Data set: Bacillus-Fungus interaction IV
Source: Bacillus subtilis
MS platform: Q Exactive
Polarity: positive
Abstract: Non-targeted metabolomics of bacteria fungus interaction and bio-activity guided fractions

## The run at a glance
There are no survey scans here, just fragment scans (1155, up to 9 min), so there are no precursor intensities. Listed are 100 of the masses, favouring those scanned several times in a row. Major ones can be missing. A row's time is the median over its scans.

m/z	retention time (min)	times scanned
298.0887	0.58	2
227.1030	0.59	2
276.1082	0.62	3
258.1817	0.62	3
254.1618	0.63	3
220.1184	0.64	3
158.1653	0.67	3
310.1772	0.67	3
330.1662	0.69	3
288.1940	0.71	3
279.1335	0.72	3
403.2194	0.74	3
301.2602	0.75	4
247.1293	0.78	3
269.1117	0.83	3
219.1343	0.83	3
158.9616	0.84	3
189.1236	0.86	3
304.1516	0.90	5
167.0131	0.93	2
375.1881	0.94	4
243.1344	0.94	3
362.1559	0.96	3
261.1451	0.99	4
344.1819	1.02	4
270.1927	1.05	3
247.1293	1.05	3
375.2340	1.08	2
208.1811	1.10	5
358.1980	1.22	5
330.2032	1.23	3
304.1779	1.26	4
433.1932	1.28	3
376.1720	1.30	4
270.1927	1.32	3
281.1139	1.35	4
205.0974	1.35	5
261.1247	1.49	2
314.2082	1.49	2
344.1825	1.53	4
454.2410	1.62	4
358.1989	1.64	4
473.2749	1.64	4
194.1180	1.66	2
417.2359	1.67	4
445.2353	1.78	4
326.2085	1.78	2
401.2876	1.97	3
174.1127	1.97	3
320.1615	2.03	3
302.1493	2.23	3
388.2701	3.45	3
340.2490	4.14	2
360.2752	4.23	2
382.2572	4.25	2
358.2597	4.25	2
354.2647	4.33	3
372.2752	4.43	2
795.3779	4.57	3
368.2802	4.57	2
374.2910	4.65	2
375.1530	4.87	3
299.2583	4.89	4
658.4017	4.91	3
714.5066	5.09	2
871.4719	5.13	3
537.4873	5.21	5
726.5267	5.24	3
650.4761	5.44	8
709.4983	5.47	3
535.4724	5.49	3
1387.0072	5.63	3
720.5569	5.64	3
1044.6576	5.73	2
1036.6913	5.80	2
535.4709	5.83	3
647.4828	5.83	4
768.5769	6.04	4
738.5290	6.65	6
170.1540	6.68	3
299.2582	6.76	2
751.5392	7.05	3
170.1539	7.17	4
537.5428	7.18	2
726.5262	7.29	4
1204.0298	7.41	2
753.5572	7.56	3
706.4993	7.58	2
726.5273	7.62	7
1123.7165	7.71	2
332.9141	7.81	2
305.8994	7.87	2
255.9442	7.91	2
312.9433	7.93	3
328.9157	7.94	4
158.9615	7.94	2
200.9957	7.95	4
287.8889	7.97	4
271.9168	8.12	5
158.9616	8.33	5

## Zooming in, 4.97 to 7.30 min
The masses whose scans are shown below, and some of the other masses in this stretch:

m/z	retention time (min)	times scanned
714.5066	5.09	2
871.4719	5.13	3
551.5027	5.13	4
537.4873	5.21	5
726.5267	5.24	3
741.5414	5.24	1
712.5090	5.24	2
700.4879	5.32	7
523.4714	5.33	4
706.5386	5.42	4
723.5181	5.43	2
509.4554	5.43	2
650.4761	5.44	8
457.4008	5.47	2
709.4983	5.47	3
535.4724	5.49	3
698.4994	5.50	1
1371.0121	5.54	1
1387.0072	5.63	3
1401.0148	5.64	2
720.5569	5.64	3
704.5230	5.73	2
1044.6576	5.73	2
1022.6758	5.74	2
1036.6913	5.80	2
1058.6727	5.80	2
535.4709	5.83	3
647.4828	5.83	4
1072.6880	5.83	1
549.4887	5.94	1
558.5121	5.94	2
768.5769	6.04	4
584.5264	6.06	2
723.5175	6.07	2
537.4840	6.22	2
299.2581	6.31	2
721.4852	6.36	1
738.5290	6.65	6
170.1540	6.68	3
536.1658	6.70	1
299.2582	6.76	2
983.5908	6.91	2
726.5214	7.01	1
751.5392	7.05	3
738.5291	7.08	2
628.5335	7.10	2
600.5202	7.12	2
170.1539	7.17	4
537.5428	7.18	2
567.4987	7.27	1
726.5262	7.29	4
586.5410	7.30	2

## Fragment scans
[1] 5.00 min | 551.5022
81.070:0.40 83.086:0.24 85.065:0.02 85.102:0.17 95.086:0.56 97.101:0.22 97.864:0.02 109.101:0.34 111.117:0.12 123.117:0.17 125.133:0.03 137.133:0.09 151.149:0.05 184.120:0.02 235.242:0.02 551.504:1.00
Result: Tentative composition C35H67O4+. Confidence 0.70.
Assigned peaks:
  81.070: C6H9+
  83.086: C6H11+
  85.102: C6H13+
  95.086: C7H11+
  97.101: C7H13+
  109.101: C8H13+
  111.117: C8H15+
  123.117: C9H15+
  125.133: C9H17+
  137.133: C10H17+
  151.149: C11H19+
  551.504: precursor

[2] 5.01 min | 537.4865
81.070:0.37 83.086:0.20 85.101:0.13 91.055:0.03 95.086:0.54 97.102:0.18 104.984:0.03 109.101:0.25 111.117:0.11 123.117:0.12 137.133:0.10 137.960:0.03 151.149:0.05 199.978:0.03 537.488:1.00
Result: Tentative formulas, best first: C34H65O4+, score 0.54. Assuming C34H65O4+: fragment formulas: 151.149 C11H19+, 137.133 C10H17+, 123.117 C9H15+, 111.117 C8H15+, 109.101 C8H13+, 97.102 C7H13+, 95.086 C7H11+, 91.055 C7H7+, 85.101 C6H13+, 83.086 C6H11+, 81.070 C6H9+. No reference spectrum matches.

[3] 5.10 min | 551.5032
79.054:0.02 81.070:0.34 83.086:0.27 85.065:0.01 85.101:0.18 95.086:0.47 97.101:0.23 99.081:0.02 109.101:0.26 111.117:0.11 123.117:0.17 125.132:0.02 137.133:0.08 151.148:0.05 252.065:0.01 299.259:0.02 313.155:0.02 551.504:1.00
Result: Tentative composition C35H67O4+. Confidence 0.70. Likely class: Glycerolipids.
Assigned peaks:
  81.070: C6H9+
  83.086: C6H11+
  85.101: C6H13+
  95.086: C7H11+
  97.101: C7H13+
  109.101: C8H13+
  111.117: C8H15+
  123.117: C9H15+
  125.132: C9H17+
  137.133: C10H17+
  151.148: C11H19+
  299.259: C18H35O3+
  551.504: precursor

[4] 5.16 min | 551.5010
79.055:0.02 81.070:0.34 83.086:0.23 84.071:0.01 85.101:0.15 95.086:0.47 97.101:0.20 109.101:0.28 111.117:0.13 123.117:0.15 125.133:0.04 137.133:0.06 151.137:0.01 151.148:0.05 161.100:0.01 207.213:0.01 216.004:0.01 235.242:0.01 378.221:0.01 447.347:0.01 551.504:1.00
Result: Tentative composition C35H67O4+.
Assigned peaks:
  81.070: C6H9+
  83.086: C6H11+
  85.101: C6H13+
  95.086: C7H11+
  97.101: C7H13+
  109.101: C8H13+
  111.117: C8H15+
  123.117: C9H15+
  125.133: C9H17+
  137.133: C10H17+
  151.148: C11H19+
  551.504: precursor

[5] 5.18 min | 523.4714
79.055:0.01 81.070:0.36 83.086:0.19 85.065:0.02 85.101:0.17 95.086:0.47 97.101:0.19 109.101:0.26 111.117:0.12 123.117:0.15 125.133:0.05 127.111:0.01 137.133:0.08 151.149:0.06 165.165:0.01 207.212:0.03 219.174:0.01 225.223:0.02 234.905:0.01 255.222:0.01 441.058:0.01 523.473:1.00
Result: Tentative composition C33H63O4+. Confidence 0.66.
Assigned peaks:
  81.070: C6H9+
  83.086: C6H11+
  85.101: C6H13+
  95.086: C7H11+
  97.101: C7H13+
  109.101: C8H13+
  111.117: C8H15+
  123.117: C9H15+
  125.133: C9H17+
  137.133: C10H17+
  151.149: C11H19+
  207.212: C15H27+
  523.473: precursor

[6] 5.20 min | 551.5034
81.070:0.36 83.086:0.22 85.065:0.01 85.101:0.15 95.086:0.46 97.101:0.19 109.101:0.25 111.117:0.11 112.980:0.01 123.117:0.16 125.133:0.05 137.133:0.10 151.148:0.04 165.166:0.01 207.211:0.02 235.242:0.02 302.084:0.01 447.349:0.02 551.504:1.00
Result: Tentative composition C35H67O4+. Confidence 0.70.
Assigned peaks:
  81.070: C6H9+
  83.086: C6H11+
  85.101: C6H13+
  95.086: C7H11+
  97.101: C7H13+
  109.101: C8H13+
  111.117: C8H15+
  123.117: C9H15+
  125.133: C9H17+
  137.133: C10H17+
  151.148: C11H19+
  207.211: C15H27+
  551.504: precursor

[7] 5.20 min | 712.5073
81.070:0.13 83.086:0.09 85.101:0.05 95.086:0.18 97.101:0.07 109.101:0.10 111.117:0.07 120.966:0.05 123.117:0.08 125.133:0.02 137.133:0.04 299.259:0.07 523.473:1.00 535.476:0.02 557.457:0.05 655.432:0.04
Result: By mass alone: 123.117 C9H15+, 111.117 C8H15+, 109.101 C8H13+, 97.101 C7H13+, 95.086 C7H11+, 85.101 C6H13+, 83.086 C6H11+, 81.070 C6H9+. Tentative formulas, best first: C43H71NO5P+, score 0.18. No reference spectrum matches.

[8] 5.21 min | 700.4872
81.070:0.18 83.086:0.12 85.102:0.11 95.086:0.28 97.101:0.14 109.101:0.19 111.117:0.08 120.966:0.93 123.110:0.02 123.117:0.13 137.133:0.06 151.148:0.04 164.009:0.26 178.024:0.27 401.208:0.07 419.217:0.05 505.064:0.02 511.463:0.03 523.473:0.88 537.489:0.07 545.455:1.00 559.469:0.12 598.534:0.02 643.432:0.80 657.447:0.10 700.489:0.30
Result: Ion C36H72NNaO8P+, likely [M+Na]+ of C36H72NO8P; structure open. Confidence 0.97. Likely class: Glycerophospholipids.
Assigned peaks:
  81.070: C6H9+
  83.086: C6H11+
  85.102: C6H13+
  95.086: C7H11+
  97.101: C7H13+
  109.101: C8H13+
  111.117: C8H15+
  123.117: C9H15+
  137.133: C10H17+
  164.009: C2H8NNaO4P+
  178.024: C3H10NNaO4P+
  401.208: C18H35NaO6P+
  419.217: C18H37NaO7P+
  537.489: C34H65O4+
  545.455: C33H62NaO4+
  559.469: C34H64NaO4+
  643.432: C33H65NaO8P+ (loss of C3H7N)
  657.447: C34H67NaO8P+ (loss of C2H5N)
  700.489: precursor

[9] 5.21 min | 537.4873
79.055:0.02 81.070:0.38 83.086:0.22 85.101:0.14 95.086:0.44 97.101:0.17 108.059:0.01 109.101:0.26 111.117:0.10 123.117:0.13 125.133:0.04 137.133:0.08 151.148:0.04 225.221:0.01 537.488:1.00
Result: Tentative formulas, best first: C34H65O4+, score 0.81. Assuming C34H65O4+: fragment formulas: 151.148 C11H19+, 137.133 C10H17+, 125.133 C9H17+, 123.117 C9H15+, 111.117 C8H15+, 109.101 C8H13+, 97.101 C7H13+, 95.086 C7H11+, 85.101 C6H13+, 83.086 C6H11+, 81.070 C6H9+, 79.055 C6H7+. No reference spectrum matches.

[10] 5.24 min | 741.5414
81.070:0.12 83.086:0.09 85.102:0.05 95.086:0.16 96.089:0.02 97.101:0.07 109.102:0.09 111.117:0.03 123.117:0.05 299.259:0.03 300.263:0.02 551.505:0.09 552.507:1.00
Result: By mass alone: 123.117 C9H15+, 109.102 C8H13+, 97.101 C7H13+, 95.086 C7H11+, 85.102 C6H13+, 83.086 C6H11+, 81.070 C6H9+. Formula: undetermined. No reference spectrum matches.

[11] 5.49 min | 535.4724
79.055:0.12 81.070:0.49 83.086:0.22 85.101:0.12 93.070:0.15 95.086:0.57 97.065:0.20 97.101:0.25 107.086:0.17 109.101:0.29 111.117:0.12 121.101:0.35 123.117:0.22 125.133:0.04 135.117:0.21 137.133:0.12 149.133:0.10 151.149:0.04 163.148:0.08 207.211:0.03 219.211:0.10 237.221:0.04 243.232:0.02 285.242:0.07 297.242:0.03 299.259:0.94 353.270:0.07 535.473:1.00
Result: Ion formula C34H63O4+; adduct and structure open. Confidence 0.99.
Assigned peaks:
  79.055: C6H7+
  81.070: C6H9+
  83.086: C6H11+
  85.101: C6H13+
  93.070: C7H9+
  95.086: C7H11+
  97.065: C6H9O+
  97.101: C7H13+
  107.086: C8H11+
  109.101: C8H13+
  111.117: C8H15+
  121.101: C9H13+
  123.117: C9H15+
  125.133: C9H17+
  135.117: C10H15+
  137.133: C10H17+
  149.133: C11H17+
  151.149: C11H19+
  163.148: C12H19+
  219.211: C16H27+
  237.221: C16H29O+
  285.242: C17H33O3+
  299.259: C18H35O3+
  353.270: C21H37O4+
  535.473: precursor

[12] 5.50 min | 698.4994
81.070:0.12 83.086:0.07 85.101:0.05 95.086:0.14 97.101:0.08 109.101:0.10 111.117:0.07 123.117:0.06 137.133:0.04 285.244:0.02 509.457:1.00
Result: Fragments are those of a phosphatidylglycerol (or its isomer BMP). Mass fits PG 29:0, C35H69O10P, as [M+NH4]+. Only the total of carbons and double bonds is known.
Assigned peaks:
  81.070: C6H9+
  83.086: C6H11+
  85.101: C6H13+
  95.086: C7H11+
  97.101: C7H13+
  109.101: C8H13+
  111.117: C8H15+
  123.117: C9H15+
  137.133: C10H17+
  509.457: C32H61O4+

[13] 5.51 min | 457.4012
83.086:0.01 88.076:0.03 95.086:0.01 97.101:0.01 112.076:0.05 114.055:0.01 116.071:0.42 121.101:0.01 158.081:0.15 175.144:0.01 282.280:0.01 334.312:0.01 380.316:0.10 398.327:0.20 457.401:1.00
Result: Ion formula C26H53N2O4+; adduct and structure open. Confidence 0.99.
Assigned peaks:
  88.076: C4H10NO+
  112.076: C6H10NO+
  116.071: C5H10NO2+
  158.081: C7H12NO3+
  380.316: C23H42NO3+
  398.327: C23H44NO4+ (loss of C3H9N)
  457.401: precursor

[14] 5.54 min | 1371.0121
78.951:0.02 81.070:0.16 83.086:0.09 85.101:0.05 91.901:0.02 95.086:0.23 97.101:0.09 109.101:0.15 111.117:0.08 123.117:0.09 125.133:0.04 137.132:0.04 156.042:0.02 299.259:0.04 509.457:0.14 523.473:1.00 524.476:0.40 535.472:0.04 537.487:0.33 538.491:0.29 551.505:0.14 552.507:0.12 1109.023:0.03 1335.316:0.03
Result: By mass alone: 123.117 C9H15+, 111.117 C8H15+, 109.101 C8H13+, 97.101 C7H13+, 95.086 C7H11+, 83.086 C6H11+, 81.070 C6H9+. Formula: undetermined. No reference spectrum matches.

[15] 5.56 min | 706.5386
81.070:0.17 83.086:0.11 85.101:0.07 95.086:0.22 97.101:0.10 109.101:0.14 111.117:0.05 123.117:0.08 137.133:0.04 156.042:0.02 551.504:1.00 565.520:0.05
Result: Ion formula C38H77NO8P+; adduct and structure open. Confidence 1.00.
Assigned peaks:
  81.070: C6H9+
  83.086: C6H11+
  85.101: C6H13+
  95.086: C7H11+
  97.101: C7H13+
  109.101: C8H13+
  111.117: C8H15+
  123.117: C9H15+
  137.133: C10H17+
  551.504: C35H67O4+
  565.520: C36H69O4+

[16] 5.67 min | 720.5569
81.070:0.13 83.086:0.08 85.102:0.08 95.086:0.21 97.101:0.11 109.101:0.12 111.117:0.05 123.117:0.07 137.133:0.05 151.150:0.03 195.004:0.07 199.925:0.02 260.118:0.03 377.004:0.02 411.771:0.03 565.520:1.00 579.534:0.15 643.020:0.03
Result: Ion formula C39H79NO8P+; adduct and structure open. Confidence 1.00. Likely class: Glycerophospholipids.
Assigned peaks:
  81.070: C6H9+
  83.086: C6H11+
  85.102: C6H13+
  95.086: C7H11+
  97.101: C7H13+
  109.101: C8H13+
  111.117: C8H15+
  123.117: C9H15+
  137.133: C10H17+
  565.520: C36H69O4+
  579.534: C37H71O4+

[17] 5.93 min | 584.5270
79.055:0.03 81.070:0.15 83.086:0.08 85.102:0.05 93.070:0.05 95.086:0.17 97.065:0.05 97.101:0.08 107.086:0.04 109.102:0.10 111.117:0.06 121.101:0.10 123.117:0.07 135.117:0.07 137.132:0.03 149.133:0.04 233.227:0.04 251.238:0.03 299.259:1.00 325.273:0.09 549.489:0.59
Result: DG 15:0_17:1, C35H66O5, [M+NH4]+; diacylglycerol by its class-specific fragments. Chain lengths come from the fragments; sn-positions and double-bond positions are open.
Assigned peaks:
  81.070: C6H9+
  83.086: C6H11+
  85.102: C6H13+
  93.070: C7H9+
  95.086: C7H11+
  97.065: C6H9O+
  97.101: C7H13+
  107.086: C8H11+
  109.102: C8H13+
  111.117: C8H15+
  121.101: C9H13+
  123.117: C9H15+
  135.117: C10H15+
  299.259: C18H35O3+
  549.489: C35H65O4+ (loss of H2O + NH3)

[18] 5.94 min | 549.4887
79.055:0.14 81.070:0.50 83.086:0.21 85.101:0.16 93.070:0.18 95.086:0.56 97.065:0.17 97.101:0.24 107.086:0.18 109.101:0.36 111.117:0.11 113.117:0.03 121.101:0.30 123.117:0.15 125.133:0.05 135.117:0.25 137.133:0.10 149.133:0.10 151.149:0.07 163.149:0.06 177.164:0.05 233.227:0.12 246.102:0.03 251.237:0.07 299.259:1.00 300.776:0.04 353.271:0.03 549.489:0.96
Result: Ion formula C35H65O4+; adduct and structure open. Confidence 1.00. Likely class: Glycerolipids.
Assigned peaks:
  79.055: C6H7+
  81.070: C6H9+
  83.086: C6H11+
  85.101: C6H13+
  93.070: C7H9+
  95.086: C7H11+
  97.065: C6H9O+
  97.101: C7H13+
  107.086: C8H11+
  109.101: C8H13+
  111.117: C8H15+
  121.101: C9H13+
  123.117: C9H15+
  125.133: C9H17+
  135.117: C10H15+
  137.133: C10H17+
  149.133: C11H17+
  151.149: C11H19+
  163.149: C12H19+
  177.164: C13H21+
  233.227: C17H29+
  251.237: C17H31O+
  299.259: C18H35O3+
  549.489: precursor

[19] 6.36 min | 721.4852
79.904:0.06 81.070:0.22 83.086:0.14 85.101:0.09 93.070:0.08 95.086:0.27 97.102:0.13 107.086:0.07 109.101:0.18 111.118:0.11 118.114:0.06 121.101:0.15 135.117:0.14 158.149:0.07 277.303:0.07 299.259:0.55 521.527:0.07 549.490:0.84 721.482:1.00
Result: By mass alone: 135.117 C10H15+, 121.101 C9H13+, 111.118 C8H15+, 109.101 C8H13+, 107.086 C8H11+, 97.102 C7H13+, 95.086 C7H11+, 93.070 C7H9+, 85.101 C6H13+, 83.086 C6H11+, 81.070 C6H9+. Tentative formulas, best first: C36H69N2O12+, score 0.14. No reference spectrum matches.

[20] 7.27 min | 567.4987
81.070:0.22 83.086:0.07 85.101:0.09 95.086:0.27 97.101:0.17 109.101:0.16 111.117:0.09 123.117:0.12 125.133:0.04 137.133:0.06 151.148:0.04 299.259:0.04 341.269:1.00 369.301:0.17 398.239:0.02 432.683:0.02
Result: Level 4: C35H67O5+.
Assigned peaks:
  81.070: C6H9+
  83.086: C6H11+
  85.101: C6H13+
  95.086: C7H11+
  97.101: C7H13+
  109.101: C8H13+
  111.117: C8H15+
  123.117: C9H15+
  137.133: C10H17+
  341.269: C20H37O4+
  369.301: C22H41O4+

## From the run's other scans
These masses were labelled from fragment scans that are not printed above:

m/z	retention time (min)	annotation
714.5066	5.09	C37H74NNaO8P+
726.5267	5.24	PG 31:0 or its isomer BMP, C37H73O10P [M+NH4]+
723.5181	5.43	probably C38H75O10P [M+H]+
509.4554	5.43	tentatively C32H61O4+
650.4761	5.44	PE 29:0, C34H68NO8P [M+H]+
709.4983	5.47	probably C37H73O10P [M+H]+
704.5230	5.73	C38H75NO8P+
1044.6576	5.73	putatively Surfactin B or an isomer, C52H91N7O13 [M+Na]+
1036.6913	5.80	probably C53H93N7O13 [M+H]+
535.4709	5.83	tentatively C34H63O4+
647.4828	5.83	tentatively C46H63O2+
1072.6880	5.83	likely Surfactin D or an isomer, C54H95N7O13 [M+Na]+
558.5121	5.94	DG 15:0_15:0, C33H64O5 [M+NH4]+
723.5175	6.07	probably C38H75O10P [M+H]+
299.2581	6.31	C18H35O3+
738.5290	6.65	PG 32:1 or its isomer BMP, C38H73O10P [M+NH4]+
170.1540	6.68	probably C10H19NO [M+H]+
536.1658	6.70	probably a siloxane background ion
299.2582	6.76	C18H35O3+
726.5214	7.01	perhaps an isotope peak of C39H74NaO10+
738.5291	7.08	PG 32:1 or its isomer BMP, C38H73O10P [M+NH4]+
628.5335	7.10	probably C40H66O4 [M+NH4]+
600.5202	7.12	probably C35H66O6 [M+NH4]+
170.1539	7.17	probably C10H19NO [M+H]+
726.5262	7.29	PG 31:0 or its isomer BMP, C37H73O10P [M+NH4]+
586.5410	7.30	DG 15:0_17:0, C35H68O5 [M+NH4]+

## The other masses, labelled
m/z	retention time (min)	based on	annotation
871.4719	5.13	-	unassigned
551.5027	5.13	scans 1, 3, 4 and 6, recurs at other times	tentatively C35H67O4+ (perhaps background, or a peak's tail)
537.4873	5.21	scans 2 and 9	unassigned
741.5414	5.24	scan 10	unassigned
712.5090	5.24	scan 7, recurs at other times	unassigned (perhaps background, or a peak's tail)
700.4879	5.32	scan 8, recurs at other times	probably C36H72NO8P [M+Na]+ (perhaps background, or a peak's tail)
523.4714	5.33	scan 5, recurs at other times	tentatively C33H63O4+ (perhaps background, or a peak's tail)
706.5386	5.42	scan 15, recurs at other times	C38H77NO8P+ (perhaps background, or a peak's tail)
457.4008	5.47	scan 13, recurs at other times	C26H53N2O4+ (perhaps background, or a peak's tail)
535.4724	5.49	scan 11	C34H63O4+
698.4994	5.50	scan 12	PG 29:0 or its isomer BMP, C35H69O10P [M+NH4]+
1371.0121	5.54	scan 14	unassigned
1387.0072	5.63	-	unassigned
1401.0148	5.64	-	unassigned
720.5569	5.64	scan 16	C39H79NO8P+
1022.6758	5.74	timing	probably [M+H]+ of the molecule that gives 1044.6576 (putatively Surfactin B or an isomer)
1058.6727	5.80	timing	probably [M+Na]+ of the molecule that gives 1036.6913 (C53H93N7O13)
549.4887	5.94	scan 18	C35H65O4+
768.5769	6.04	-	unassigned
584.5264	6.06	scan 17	DG 15:0_17:1, C35H66O5 [M+NH4]+
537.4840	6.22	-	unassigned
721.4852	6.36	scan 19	unassigned
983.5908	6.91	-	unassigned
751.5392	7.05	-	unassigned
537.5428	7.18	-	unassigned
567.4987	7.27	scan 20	C35H67O5+

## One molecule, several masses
- At 5.73 min, 2 masses probably come from one molecule, putatively Surfactin B or an isomer (C52H91N7O13): 1044.6576 [M+Na]+ and 1022.6758 [M+H]+.
- At 5.80 min, 2 masses probably come from one molecule, C53H93N7O13: 1036.6913 [M+H]+ and 1058.6727 [M+Na]+.